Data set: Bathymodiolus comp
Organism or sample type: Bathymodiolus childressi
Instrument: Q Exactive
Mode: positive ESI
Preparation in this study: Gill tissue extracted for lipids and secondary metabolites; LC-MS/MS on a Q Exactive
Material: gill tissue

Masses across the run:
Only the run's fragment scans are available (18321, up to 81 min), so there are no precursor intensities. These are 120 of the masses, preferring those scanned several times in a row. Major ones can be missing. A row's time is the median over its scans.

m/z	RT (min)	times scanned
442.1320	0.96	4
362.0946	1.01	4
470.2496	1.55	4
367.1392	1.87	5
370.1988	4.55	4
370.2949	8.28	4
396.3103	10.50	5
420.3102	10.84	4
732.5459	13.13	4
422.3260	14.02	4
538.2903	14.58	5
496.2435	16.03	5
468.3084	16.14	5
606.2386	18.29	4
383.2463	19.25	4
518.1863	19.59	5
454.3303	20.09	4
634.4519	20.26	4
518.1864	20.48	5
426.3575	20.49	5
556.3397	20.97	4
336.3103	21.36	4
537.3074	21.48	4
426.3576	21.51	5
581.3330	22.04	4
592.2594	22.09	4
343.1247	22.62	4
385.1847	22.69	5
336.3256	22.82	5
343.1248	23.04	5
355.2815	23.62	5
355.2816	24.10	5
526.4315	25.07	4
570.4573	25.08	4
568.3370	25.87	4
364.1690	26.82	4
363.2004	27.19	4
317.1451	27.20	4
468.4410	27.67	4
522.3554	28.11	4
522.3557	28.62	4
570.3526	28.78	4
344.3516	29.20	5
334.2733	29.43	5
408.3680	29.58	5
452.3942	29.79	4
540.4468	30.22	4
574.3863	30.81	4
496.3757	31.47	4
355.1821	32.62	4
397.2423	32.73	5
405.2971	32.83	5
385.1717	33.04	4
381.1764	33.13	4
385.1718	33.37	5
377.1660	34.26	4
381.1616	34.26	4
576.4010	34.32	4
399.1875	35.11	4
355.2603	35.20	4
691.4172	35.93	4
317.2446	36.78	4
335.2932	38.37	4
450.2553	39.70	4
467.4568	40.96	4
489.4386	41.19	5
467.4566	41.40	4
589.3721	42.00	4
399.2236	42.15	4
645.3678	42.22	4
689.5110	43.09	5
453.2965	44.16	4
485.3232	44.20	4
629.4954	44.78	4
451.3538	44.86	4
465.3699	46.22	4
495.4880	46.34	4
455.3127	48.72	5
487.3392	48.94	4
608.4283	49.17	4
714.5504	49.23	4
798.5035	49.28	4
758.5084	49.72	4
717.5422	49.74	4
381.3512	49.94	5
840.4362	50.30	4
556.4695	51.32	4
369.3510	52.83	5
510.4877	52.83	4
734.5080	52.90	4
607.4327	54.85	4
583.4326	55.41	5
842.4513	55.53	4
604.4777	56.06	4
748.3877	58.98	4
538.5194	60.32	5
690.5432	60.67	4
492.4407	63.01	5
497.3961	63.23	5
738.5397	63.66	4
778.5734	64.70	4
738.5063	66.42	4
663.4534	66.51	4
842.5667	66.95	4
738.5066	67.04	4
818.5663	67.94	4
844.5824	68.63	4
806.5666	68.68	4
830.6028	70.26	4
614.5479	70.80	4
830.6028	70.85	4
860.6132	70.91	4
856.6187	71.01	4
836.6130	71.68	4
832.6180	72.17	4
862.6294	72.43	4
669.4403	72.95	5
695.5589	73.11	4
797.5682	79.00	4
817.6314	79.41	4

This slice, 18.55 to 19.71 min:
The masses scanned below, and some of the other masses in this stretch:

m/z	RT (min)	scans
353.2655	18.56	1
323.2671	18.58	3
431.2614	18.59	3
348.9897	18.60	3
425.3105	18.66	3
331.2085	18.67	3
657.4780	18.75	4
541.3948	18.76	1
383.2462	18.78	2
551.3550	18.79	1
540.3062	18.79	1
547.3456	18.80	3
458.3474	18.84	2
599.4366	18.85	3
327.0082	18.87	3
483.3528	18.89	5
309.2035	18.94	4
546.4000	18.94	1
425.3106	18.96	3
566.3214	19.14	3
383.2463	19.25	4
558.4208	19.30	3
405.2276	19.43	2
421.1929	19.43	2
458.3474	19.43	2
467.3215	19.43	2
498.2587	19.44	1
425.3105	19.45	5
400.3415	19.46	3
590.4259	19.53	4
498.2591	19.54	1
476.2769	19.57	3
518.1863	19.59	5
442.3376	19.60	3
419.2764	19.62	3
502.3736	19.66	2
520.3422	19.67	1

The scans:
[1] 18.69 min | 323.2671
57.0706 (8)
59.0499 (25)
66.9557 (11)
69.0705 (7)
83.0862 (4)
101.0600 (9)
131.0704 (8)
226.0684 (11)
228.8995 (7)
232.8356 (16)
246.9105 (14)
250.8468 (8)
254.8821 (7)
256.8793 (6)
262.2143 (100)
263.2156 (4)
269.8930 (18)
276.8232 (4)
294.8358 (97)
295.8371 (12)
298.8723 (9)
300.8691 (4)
Fragments with one fitting formula: 101.0600 C5H9O2+, 69.0705 C5H9+, 57.0706 C4H9+. No formula scored well. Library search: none.

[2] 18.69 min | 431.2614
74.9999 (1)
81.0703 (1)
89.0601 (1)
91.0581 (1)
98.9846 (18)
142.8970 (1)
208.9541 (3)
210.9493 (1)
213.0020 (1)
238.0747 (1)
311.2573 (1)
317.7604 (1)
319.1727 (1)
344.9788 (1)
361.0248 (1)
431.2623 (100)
Ion formula probably C20H40NaO8+. This ion alone may not settle the call.
Peaks:
- 431.2623 = C20H40NaO8+ (precursor)
- 89.0601 = C4H9O2+
- 81.0703 = C6H9+

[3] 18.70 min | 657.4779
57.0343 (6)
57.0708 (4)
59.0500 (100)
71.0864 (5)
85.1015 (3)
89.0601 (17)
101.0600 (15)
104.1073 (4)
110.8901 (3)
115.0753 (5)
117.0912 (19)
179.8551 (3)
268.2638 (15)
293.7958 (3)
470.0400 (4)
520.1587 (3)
Tentatively PPG (11), CC(O)COC(C)COC(C)COC(C)COC(C)COC(C)COC(C)COC(C)COC(C)COC(C)COC(C)CO (C33H68O12, [M+H]+). Class: Organooxygen compounds.
Candidates for C33H68O12 [M+H]+, with the chance of each:
- PPG (11), CC(O)COC(C)COC(C)COC(C)COC(C)COC(C)COC(C)COC(C)COC(C)COC(C)COC(C)CO 68%
- none of these 32%
Peaks:
- 117.0912 = C6H13O2+
- 115.0753 = C6H11O2+
- 101.0600 = C5H9O2+
- 89.0601 = C4H9O2+
- 71.0864 = C5H11+
- 59.0500 = C3H7O+
- 57.0708 = C4H9+
- 57.0343 = C3H5O+

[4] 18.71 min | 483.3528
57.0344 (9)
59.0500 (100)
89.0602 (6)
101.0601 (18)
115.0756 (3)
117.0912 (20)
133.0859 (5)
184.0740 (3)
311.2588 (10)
Tentatively PPG (8), CC(O)COC(C)COC(C)COC(C)COC(C)COC(C)COC(C)COC(C)CO (C24H50O9, [M+H]+). Class: Organooxygen compounds.
Candidates for C24H50O9 [M+H]+, with the chance of each:
- PPG (8), CC(O)COC(C)COC(C)COC(C)COC(C)COC(C)COC(C)COC(C)CO 58%
- none of these 42%
Peaks:
- 133.0859 = C6H13O3+
- 117.0912 = C6H13O2+
- 101.0601 = C5H9O2+
- 89.0602 = C4H9O2+
- 59.0500 = C3H7O+
- 57.0344 = C3H5O+

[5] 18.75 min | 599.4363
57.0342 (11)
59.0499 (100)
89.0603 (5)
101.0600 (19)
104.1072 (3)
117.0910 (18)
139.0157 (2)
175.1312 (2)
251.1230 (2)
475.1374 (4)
Tentatively CC(O)COC(C)COC(C)COC(C)COC(C)COCC(C)OCC(C)OCC(C)OCC(C)OCC(C)O or a related isomer (C30H62O11, [M+H]+). Class: Organooxygen compounds.
Peaks:
- 117.0910 = C6H13O2+
- 101.0600 = C5H9O2+
- 89.0603 = C4H9O2+
- 59.0499 = C3H7O+
- 57.0342 = C3H5O+

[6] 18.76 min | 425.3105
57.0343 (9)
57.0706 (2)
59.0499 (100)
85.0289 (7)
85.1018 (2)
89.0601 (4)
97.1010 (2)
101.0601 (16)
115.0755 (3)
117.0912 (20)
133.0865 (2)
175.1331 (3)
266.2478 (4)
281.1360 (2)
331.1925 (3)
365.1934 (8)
Likely PPG (7), CC(O)COC(C)COC(C)COC(C)COC(C)COC(C)COC(C)CO (C21H44O8, [M+H]+).
Candidates for C21H44O8 [M+H]+, with the chance of each:
- PPG (7), CC(O)COC(C)COC(C)COC(C)COC(C)COC(C)COC(C)CO 71%
- none of these 29%
Peaks:
- 117.0912 = C6H13O2+
- 101.0601 = C5H9O2+
- 85.0289 = C4H5O2+
- 59.0499 = C3H7O+
- 57.0343 = C3H5O+

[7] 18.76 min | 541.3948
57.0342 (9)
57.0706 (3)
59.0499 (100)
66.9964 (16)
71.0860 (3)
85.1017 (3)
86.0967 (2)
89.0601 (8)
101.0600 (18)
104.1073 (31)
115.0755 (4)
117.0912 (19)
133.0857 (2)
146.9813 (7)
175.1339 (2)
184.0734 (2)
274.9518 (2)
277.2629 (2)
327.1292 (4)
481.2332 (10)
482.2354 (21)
Likely PPG (9), CC(O)COC(C)COC(C)COC(C)COC(C)COC(C)COC(C)COC(C)COC(C)CO or a close isomer (C27H56O10, [M+H]+). Class: Organooxygen compounds.
Candidates for C27H56O10 [M+H]+, with the chance of each:
- PPG (9), CC(O)COC(C)COC(C)COC(C)COC(C)COC(C)COC(C)COC(C)COC(C)CO 44%
- none of these 56%
Peaks:
- 117.0912 = C6H13O2+
- 101.0600 = C5H9O2+
- 89.0601 = C4H9O2+
- 59.0499 = C3H7O+
- 57.0342 = C3H5O+

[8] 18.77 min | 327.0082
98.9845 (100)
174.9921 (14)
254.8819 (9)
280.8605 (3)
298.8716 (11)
Ion formula probably C9H19Cl3O4P+.

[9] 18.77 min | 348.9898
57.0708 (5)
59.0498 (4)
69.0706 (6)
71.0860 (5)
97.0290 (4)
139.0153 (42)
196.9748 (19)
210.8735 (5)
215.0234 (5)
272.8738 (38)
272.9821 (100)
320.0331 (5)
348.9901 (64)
Likely Tris(1-chloro-2-propyl)phosphate, CC(CCl)OP(=O)(OC(C)CCl)OC(C)CCl or a close isomer (C9H18Cl3O4P, [M+Na]+). Class: Organic phosphoric acids and derivatives.
Candidates for C9H18Cl3O4P [M+Na]+, with the chance of each:
- Tris(1-chloro-2-propyl)phosphate, CC(CCl)OP(=O)(OC(C)CCl)OC(C)CCl 47%
- Tris(3-chloropropyl) phosphate, O=P(OCCCCl)(OCCCCl)OCCCCl 9%
- Tris(2-chloropropyl) phosphate, CC(Cl)COP(=O)(OCC(C)Cl)OCC(C)Cl 6%
- bis(1-chloropropan-2-yl) 2-chloropropyl phosphate, CC(Cl)COP(=O)(OC(C)CCl)OC(C)CCl 5%
- none of these 33%
Peaks:
- 348.9901 = C9H18Cl3NaO4P+ (precursor)
- 71.0860 = C5H11+
- 69.0706 = C5H9+
- 59.0498 = C3H7O+
- 57.0708 = C4H9+

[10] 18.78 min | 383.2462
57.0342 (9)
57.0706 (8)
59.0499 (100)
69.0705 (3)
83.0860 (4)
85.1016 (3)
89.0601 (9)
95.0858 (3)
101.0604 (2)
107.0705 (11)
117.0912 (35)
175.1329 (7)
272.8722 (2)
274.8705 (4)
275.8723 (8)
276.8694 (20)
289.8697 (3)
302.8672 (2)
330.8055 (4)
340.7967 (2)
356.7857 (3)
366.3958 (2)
Likely formula C18H38O6S ([M+H]+, ion C18H39O6S+). This ion alone may not settle the call.
Peaks:
- 175.1329 = C9H19O3+
- 117.0912 = C6H13O2+
- 107.0705 = C4H11O3+
- 89.0601 = C4H9O2+
- 59.0499 = C3H7O+
- 57.0706 = C4H9+
- 57.0342 = C3H5O+

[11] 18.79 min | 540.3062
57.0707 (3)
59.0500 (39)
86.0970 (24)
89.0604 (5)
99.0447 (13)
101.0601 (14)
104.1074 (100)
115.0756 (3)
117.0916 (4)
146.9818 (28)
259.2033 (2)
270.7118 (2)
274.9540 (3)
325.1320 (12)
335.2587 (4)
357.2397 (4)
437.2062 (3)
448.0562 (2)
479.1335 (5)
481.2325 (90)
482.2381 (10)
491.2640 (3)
Tentatively the lipid LPC 18:3 (C26H48NO7P, [M+Na]+).
Peaks:
- 481.2325 = C23H39NaO7P+ (C3H9N lost)
- 146.9818 = C2H5NaO4P+
- 117.0916 = C6H13O2+
- 104.1074 = C5H14NO+
- 101.0601 = C5H9O2+
- 99.0447 = C5H7O2+
- 86.0970 = C5H12N+
- 59.0500 = C3H7O+

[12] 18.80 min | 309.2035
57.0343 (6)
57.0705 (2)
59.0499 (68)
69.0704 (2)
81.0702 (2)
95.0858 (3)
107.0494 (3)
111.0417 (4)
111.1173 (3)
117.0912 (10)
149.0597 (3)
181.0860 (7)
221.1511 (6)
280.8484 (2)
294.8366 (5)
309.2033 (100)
Tentatively 2,2,4-Trimethyl-1,3-pentadienol diisobutyrate, CC(C)C(=O)OCC(C)(C)C(OC(=O)C(C)C)C(C)C (C16H30O4, [M+Na]+).
Candidates for C16H30O4 [M+Na]+, with the chance of each:
- 2,2,4-Trimethyl-1,3-pentadienol diisobutyrate, CC(C)C(=O)OCC(C)(C)C(OC(=O)C(C)C)C(C)C 52%
- none of these 48%
Peaks:
- 309.2033 = C16H30NaO4+ (precursor)
- 221.1511 = C12H22NaO2+ (C4H8O2 lost)
- 117.0912 = C6H13O2+
- 111.1173 = C8H15+
- 111.0417 = C4H8NaO2+
- 107.0494 = C7H7O+
- 95.0858 = C7H11+
- 59.0499 = C3H7O+
- 57.0343 = C3H5O+

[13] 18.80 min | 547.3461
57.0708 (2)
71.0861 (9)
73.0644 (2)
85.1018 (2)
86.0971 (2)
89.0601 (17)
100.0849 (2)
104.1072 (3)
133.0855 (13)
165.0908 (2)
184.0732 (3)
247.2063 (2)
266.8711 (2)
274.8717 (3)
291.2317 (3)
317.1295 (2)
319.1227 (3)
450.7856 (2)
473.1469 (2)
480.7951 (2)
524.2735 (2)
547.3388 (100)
Fragments with one fitting formula: 104.1072 C5H14NO+, 89.0601 C4H9O2+, 86.0971 C5H12N+, 85.1018 C6H13+, 71.0861 C5H11+. No formula scored well. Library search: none.

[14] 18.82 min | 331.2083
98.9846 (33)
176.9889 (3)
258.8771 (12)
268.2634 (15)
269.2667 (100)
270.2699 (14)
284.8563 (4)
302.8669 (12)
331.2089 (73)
Ion formula probably C15H32NaO6+. This ion alone may not settle the call. Some main peaks are unassigned, so the spectrum may be mixed.

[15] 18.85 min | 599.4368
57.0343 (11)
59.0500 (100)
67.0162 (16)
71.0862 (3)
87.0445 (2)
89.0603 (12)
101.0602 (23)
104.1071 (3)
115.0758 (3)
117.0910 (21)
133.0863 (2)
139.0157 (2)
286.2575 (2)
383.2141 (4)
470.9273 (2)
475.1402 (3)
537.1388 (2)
Tentatively CC(O)COC(C)COC(C)COC(C)COC(C)COCC(C)OCC(C)OCC(C)OCC(C)OCC(C)O or a related isomer (C30H62O11, [M+H]+).
Peaks:
- 117.0910 = C6H13O2+
- 101.0602 = C5H9O2+
- 89.0603 = C4H9O2+
- 59.0500 = C3H7O+
- 57.0343 = C3H5O+

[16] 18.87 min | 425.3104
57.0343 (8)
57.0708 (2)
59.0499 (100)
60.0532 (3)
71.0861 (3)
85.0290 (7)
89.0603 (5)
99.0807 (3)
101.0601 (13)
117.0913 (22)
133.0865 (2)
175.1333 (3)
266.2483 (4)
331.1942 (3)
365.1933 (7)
Likely PPG (7), CC(O)COC(C)COC(C)COC(C)COC(C)COC(C)COC(C)CO (C21H44O8, [M+H]+).
Candidates for C21H44O8 [M+H]+, with the chance of each:
- PPG (7), CC(O)COC(C)COC(C)COC(C)COC(C)COC(C)COC(C)CO 71%
- none of these 29%
Peaks:
- 117.0913 = C6H13O2+
- 101.0601 = C5H9O2+
- 89.0603 = C4H9O2+
- 85.0290 = C4H5O2+
- 59.0499 = C3H7O+
- 57.0343 = C3H5O+

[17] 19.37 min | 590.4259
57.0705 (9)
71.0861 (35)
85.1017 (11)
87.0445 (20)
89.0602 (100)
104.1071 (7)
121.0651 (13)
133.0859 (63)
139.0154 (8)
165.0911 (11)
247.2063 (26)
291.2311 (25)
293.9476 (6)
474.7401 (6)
Ion formula C31H60NO9+; adduct and structure open. Class: Phenol ethers.
Peaks:
- 247.2063 = C17H27O+
- 165.0911 = C10H13O2+
- 121.0651 = C8H9O+
- 87.0445 = C4H7O2+
- 85.1017 = C6H13+
- 71.0861 = C5H11+
- 57.0705 = C4H9+

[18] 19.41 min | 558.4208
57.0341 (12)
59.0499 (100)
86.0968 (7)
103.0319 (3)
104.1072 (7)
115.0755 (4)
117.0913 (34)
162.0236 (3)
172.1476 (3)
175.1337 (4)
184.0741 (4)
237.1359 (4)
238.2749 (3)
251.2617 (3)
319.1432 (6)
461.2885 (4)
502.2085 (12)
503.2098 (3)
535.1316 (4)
PPG (9), CC(O)COC(C)COC(C)COC(C)COC(C)COC(C)COC(C)COC(C)COC(C)CO or a close isomer (C27H56O10, [M+NH4]+). Class: Organooxygen compounds.
Candidates for C27H56O10 [M+NH4]+, with the chance of each:
- PPG (9), CC(O)COC(C)COC(C)COC(C)COC(C)COC(C)COC(C)COC(C)COC(C)CO 44%
- none of these 56%
Peaks:
- 175.1337 = C9H19O3+
- 117.0913 = C6H13O2+
- 115.0755 = C6H11O2+
- 59.0499 = C3H7O+
- 57.0341 = C3H5O+

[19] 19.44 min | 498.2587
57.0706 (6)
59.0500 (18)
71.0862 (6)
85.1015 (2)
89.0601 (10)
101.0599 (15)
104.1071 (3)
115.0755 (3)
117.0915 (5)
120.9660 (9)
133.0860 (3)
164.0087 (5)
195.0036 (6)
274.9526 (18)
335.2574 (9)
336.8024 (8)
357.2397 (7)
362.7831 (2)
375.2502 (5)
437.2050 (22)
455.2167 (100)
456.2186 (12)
[M+Na]+ of LPE 18:3, C23H42NO7P.
Peaks:
- 455.2167 = C21H37NaO7P+ (C2H5N lost)
- 357.2397 = C21H34NaO3+
- 335.2574 = C19H36NaO3+
- 195.0036 = C3H9NaO6P+
- 164.0087 = C2H8NNaO4P+
- 117.0915 = C6H13O2+
- 101.0599 = C5H9O2+
- 89.0601 = C4H9O2+
- 71.0862 = C5H11+
- 59.0500 = C3H7O+
- 57.0706 = C4H9+

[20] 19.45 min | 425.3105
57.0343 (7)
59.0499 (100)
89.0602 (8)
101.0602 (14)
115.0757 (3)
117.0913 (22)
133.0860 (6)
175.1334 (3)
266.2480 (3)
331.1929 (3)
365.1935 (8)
[M+H]+ of C21H44O8. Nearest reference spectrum PPG (7), CC(O)COC(C)COC(C)COC(C)COC(C)COC(C)COC(C)CO; the fit is partial, so an isomer is as likely. Class: Organic oxygen compounds > Organooxygen compounds.
Peaks:
- 175.1334 = C9H19O3+
- 117.0913 = C6H13O2+
- 115.0757 = C6H11O2+
- 89.0602 = C4H9O2+
- 59.0499 = C3H7O+
- 57.0343 = C3H5O+

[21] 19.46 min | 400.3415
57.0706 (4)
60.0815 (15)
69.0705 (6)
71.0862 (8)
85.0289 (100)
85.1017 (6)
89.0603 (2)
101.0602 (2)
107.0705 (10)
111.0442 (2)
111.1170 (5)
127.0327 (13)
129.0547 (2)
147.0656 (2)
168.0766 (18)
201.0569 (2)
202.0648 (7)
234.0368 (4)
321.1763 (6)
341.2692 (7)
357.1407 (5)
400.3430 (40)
acylcarnitine; CAR 16:0; C23H45NO4; [M+H]+.
Peaks:
- 400.3430 = C23H46NO4+ (precursor)
- 341.2692 = C20H37O4+ (C3H9N lost)
- 111.1170 = C8H15+
- 107.0705 = C4H11O3+
- 85.1017 = C6H13+
- 85.0289 = C4H5O2+
- 71.0862 = C5H11+
- 69.0705 = C5H9+
- 60.0815 = C3H10N+
- 57.0706 = C4H9+

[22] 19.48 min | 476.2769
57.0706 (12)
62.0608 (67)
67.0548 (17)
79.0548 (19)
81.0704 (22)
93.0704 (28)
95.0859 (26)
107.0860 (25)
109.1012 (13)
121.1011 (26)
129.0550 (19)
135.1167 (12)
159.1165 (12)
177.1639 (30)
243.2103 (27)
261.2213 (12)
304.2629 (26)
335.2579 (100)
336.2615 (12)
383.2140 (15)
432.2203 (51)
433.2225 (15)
LPE 18:3, C23H42NO7P, [M+H]+; lysophosphatidylethanolamine by its class-specific fragments.
Peaks:
- 335.2579 = C21H35O3+
- 261.2213 = C18H29O+
- 177.1639 = C13H21+
- 159.1165 = C12H15+
- 135.1167 = C10H15+
- 129.0550 = C6H9O3+
- 121.1011 = C9H13+
- 109.1012 = C8H13+
- 107.0860 = C8H11+
- 95.0859 = C7H11+
- 93.0704 = C7H9+
- 81.0704 = C6H9+
- 79.0548 = C6H7+
- 67.0548 = C5H7+
- 62.0608 = C2H8NO+
- 57.0706 = C4H9+

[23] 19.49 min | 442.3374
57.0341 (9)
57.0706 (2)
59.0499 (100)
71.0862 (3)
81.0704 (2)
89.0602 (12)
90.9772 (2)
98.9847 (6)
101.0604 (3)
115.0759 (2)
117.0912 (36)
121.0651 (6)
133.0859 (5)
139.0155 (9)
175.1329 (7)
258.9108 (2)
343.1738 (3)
PPG (7), CC(O)COC(C)COC(C)COC(C)COC(C)COC(C)COC(C)CO or a close isomer (C21H44O8, [M+NH4]+). Class: Organooxygen compounds.
Candidates for C21H44O8 [M+NH4]+, with the chance of each:
- PPG (7), CC(O)COC(C)COC(C)COC(C)COC(C)COC(C)COC(C)CO 34%
- CC(O)COCC(C)OCC(C)OCC(C)OCC(C)OCC(C)OCC(C)O 6%
- none of these 60%
Peaks:
- 175.1329 = C9H19O3+
- 133.0859 = C6H13O3+
- 121.0651 = C8H9O+
- 117.0912 = C6H13O2+
- 89.0602 = C4H9O2+
- 59.0499 = C3H7O+
- 57.0341 = C3H5O+

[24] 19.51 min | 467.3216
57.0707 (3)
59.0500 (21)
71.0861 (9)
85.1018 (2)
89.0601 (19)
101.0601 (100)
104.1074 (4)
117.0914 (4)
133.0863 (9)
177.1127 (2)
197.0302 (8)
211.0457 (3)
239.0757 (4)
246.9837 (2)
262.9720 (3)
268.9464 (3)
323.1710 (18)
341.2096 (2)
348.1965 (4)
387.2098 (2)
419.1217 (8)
Likely formula C23H46O9 ([M+H]+, ion C23H47O9+).
Candidates for C23H46O9 [M+H]+, with the chance of each:
- CC(=O)OC(C)COC(C)COC(C)COC(C)COC(C)COC(C)COC(C)CO (in silico) 10%
- CC(=O)OCC(C)OCC(C)OCC(C)OCC(C)OCC(C)OCC(C)OCC(C)O (in silico) 4%
- none of these 86%
Peaks:
- 323.1710 = C14H27O8+
- 197.0302 = C5H9O8+
- 133.0863 = C6H13O3+
- 117.0914 = C6H13O2+
- 101.0601 = C5H9O2+
- 89.0601 = C4H9O2+
- 71.0861 = C5H11+
- 59.0500 = C3H7O+

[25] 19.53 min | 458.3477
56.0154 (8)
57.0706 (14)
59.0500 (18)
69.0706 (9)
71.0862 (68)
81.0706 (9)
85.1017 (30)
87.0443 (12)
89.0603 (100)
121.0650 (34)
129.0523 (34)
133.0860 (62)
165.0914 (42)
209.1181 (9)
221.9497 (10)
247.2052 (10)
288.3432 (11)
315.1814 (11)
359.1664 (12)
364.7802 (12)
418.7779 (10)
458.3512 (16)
Tentatively CCCCCCCCCc1ccc(OCCOCCOCCOCCOCCO)cc1 or a related isomer (C25H44O6, [M+NH4]+).
Candidates for C25H44O6 [M+NH4]+, with the chance of each:
- CCCCCCCCCc1ccc(OCCOCCOCCOCCOCCO)cc1 17%
- CCCCCCC(C)(C)c1ccc(OCCOCCOCCOCCOCCO)cc1 13%
- none of these 70%
Peaks:
- 458.3512 = C25H48NO6+ (precursor)
- 315.1814 = C16H27O6+
- 209.1181 = C12H17O3+
- 165.0914 = C10H13O2+
- 121.0650 = C8H9O+
- 87.0443 = C4H7O2+
- 85.1017 = C6H13+
- 81.0706 = C6H9+
- 71.0862 = C5H11+
- 69.0706 = C5H9+
- 59.0500 = C3H7O+
- 57.0706 = C4H9+

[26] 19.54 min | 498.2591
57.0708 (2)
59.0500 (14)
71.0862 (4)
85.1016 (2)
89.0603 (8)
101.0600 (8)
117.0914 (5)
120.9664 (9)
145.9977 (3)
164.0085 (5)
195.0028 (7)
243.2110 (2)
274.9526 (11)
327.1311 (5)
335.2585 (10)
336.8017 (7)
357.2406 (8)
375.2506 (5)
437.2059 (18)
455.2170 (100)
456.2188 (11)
[M+Na]+ of LPE 18:3, C23H42NO7P.
Peaks:
- 455.2170 = C21H37NaO7P+ (C2H5N lost)
- 437.2059 = C21H35NaO6P+ (C2H7NO lost)
- 375.2506 = C21H36NaO4+
- 357.2406 = C21H34NaO3+
- 335.2585 = C21H35O3+
- 195.0028 = C3H9NaO6P+
- 164.0085 = C2H8NNaO4P+
- 117.0914 = C6H13O2+
- 101.0600 = C5H9O2+
- 89.0603 = C4H9O2+
- 71.0862 = C5H11+
- 59.0500 = C3H7O+

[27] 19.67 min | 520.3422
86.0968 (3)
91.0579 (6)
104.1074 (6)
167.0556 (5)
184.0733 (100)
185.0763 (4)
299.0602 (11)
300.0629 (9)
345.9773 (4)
Likely formula C26H50NO7P ([M+H]+, ion C26H51NO7P+). Class: Glycerophospholipids.
Peaks:
- 184.0733 = C5H15NO4P+
- 104.1074 = C5H14NO+

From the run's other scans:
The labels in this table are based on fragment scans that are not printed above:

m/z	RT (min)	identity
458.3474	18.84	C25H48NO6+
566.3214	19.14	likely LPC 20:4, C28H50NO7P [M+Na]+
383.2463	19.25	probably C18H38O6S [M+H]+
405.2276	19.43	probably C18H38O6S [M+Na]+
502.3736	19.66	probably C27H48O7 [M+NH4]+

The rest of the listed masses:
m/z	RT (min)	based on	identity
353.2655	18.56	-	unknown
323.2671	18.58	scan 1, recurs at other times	unknown (perhaps background, or a peak's tail)
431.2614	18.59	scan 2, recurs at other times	tentatively C20H40NaO8+ (perhaps background, or a peak's tail)
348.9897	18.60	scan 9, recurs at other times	likely Tris(1-chloro-2-propyl)phosphate or an isomer, C9H18Cl3O4P [M+Na]+, usually a lab contaminant (perhaps background, or a peak's tail)
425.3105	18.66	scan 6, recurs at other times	likely PPG (7), C21H44O8 [M+H]+, usually a lab contaminant (perhaps background, or a peak's tail)
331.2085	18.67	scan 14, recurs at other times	tentatively C15H32NaO6+ (the spectrum may be mixed) (perhaps background, or a peak's tail)
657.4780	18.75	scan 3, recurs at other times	tentatively PPG (11), C33H68O12 [M+H]+, usually a lab contaminant (perhaps background, or a peak's tail)
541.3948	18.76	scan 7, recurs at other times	likely PPG (9) or an isomer, C27H56O10 [M+H]+, usually a lab contaminant (perhaps background, or a peak's tail)
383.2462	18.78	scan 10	probably C18H38O6S [M+H]+
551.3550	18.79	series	probably a PEG-type polymer or detergent, in a series 44.026 Da apart in neutral mass
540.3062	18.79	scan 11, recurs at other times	tentatively LPC 18:3, C26H48NO7P [M+Na]+ (perhaps background, or a peak's tail)
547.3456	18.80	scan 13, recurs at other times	unknown (perhaps background, or a peak's tail)
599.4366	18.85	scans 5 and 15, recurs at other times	tentatively CC(O)COC(C)COC(C)COC(C)COC(C)COCC(C)OCC(C)OCC(C)OCC(C)OCC(C)O or an isomer, C30H62O11 [M+H]+, usually a lab contaminant (perhaps background, or a peak's tail)
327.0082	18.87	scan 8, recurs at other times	tentatively C9H19Cl3O4P+ (perhaps background, or a peak's tail)
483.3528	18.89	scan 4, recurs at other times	tentatively PPG (8), C24H50O9 [M+H]+, usually a lab contaminant (perhaps background, or a peak's tail)
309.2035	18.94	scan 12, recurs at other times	tentatively 2,2,4-Trimethyl-1,3-pentadienol diisobutyrate, C16H30O4 [M+Na]+, usually a lab contaminant (perhaps background, or a peak's tail)
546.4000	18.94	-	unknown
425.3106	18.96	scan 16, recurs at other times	likely PPG (7), C21H44O8 [M+H]+, usually a lab contaminant (perhaps background, or a peak's tail)
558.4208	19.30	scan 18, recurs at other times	PPG (9) or an isomer, C27H56O10 [M+NH4]+, usually a lab contaminant (perhaps background, or a peak's tail)
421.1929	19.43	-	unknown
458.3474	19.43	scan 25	tentatively CCCCCCCCCc1ccc(OCCOCCOCCOCCOCCO)cc1 or an isomer, C25H44O6 [M+NH4]+, usually a lab contaminant
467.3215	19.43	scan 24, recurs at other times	probably C23H46O9 [M+H]+ (perhaps background, or a peak's tail)
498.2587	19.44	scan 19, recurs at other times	LPE 18:3, C23H42NO7P [M+Na]+ (perhaps background, or a peak's tail)
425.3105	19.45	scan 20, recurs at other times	tentatively PPG (7) or an isomer, C21H44O8 [M+H]+, usually a lab contaminant (perhaps background, or a peak's tail)
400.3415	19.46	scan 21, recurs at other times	CAR 16:0, C23H45NO4 [M+H]+ (perhaps background, or a peak's tail)
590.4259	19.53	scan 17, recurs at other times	C31H60NO9+ (perhaps background, or a peak's tail)
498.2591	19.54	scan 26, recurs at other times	LPE 18:3, C23H42NO7P [M+Na]+ (perhaps background, or a peak's tail)
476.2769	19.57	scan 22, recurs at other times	LPE 18:3, C23H42NO7P [M+H]+ (perhaps background, or a peak's tail)
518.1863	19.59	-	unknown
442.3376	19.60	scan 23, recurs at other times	PPG (7) or an isomer, C21H44O8 [M+NH4]+, usually a lab contaminant (perhaps background, or a peak's tail)
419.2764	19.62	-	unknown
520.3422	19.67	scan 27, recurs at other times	probably C26H50NO7P [M+H]+ (perhaps background, or a peak's tail)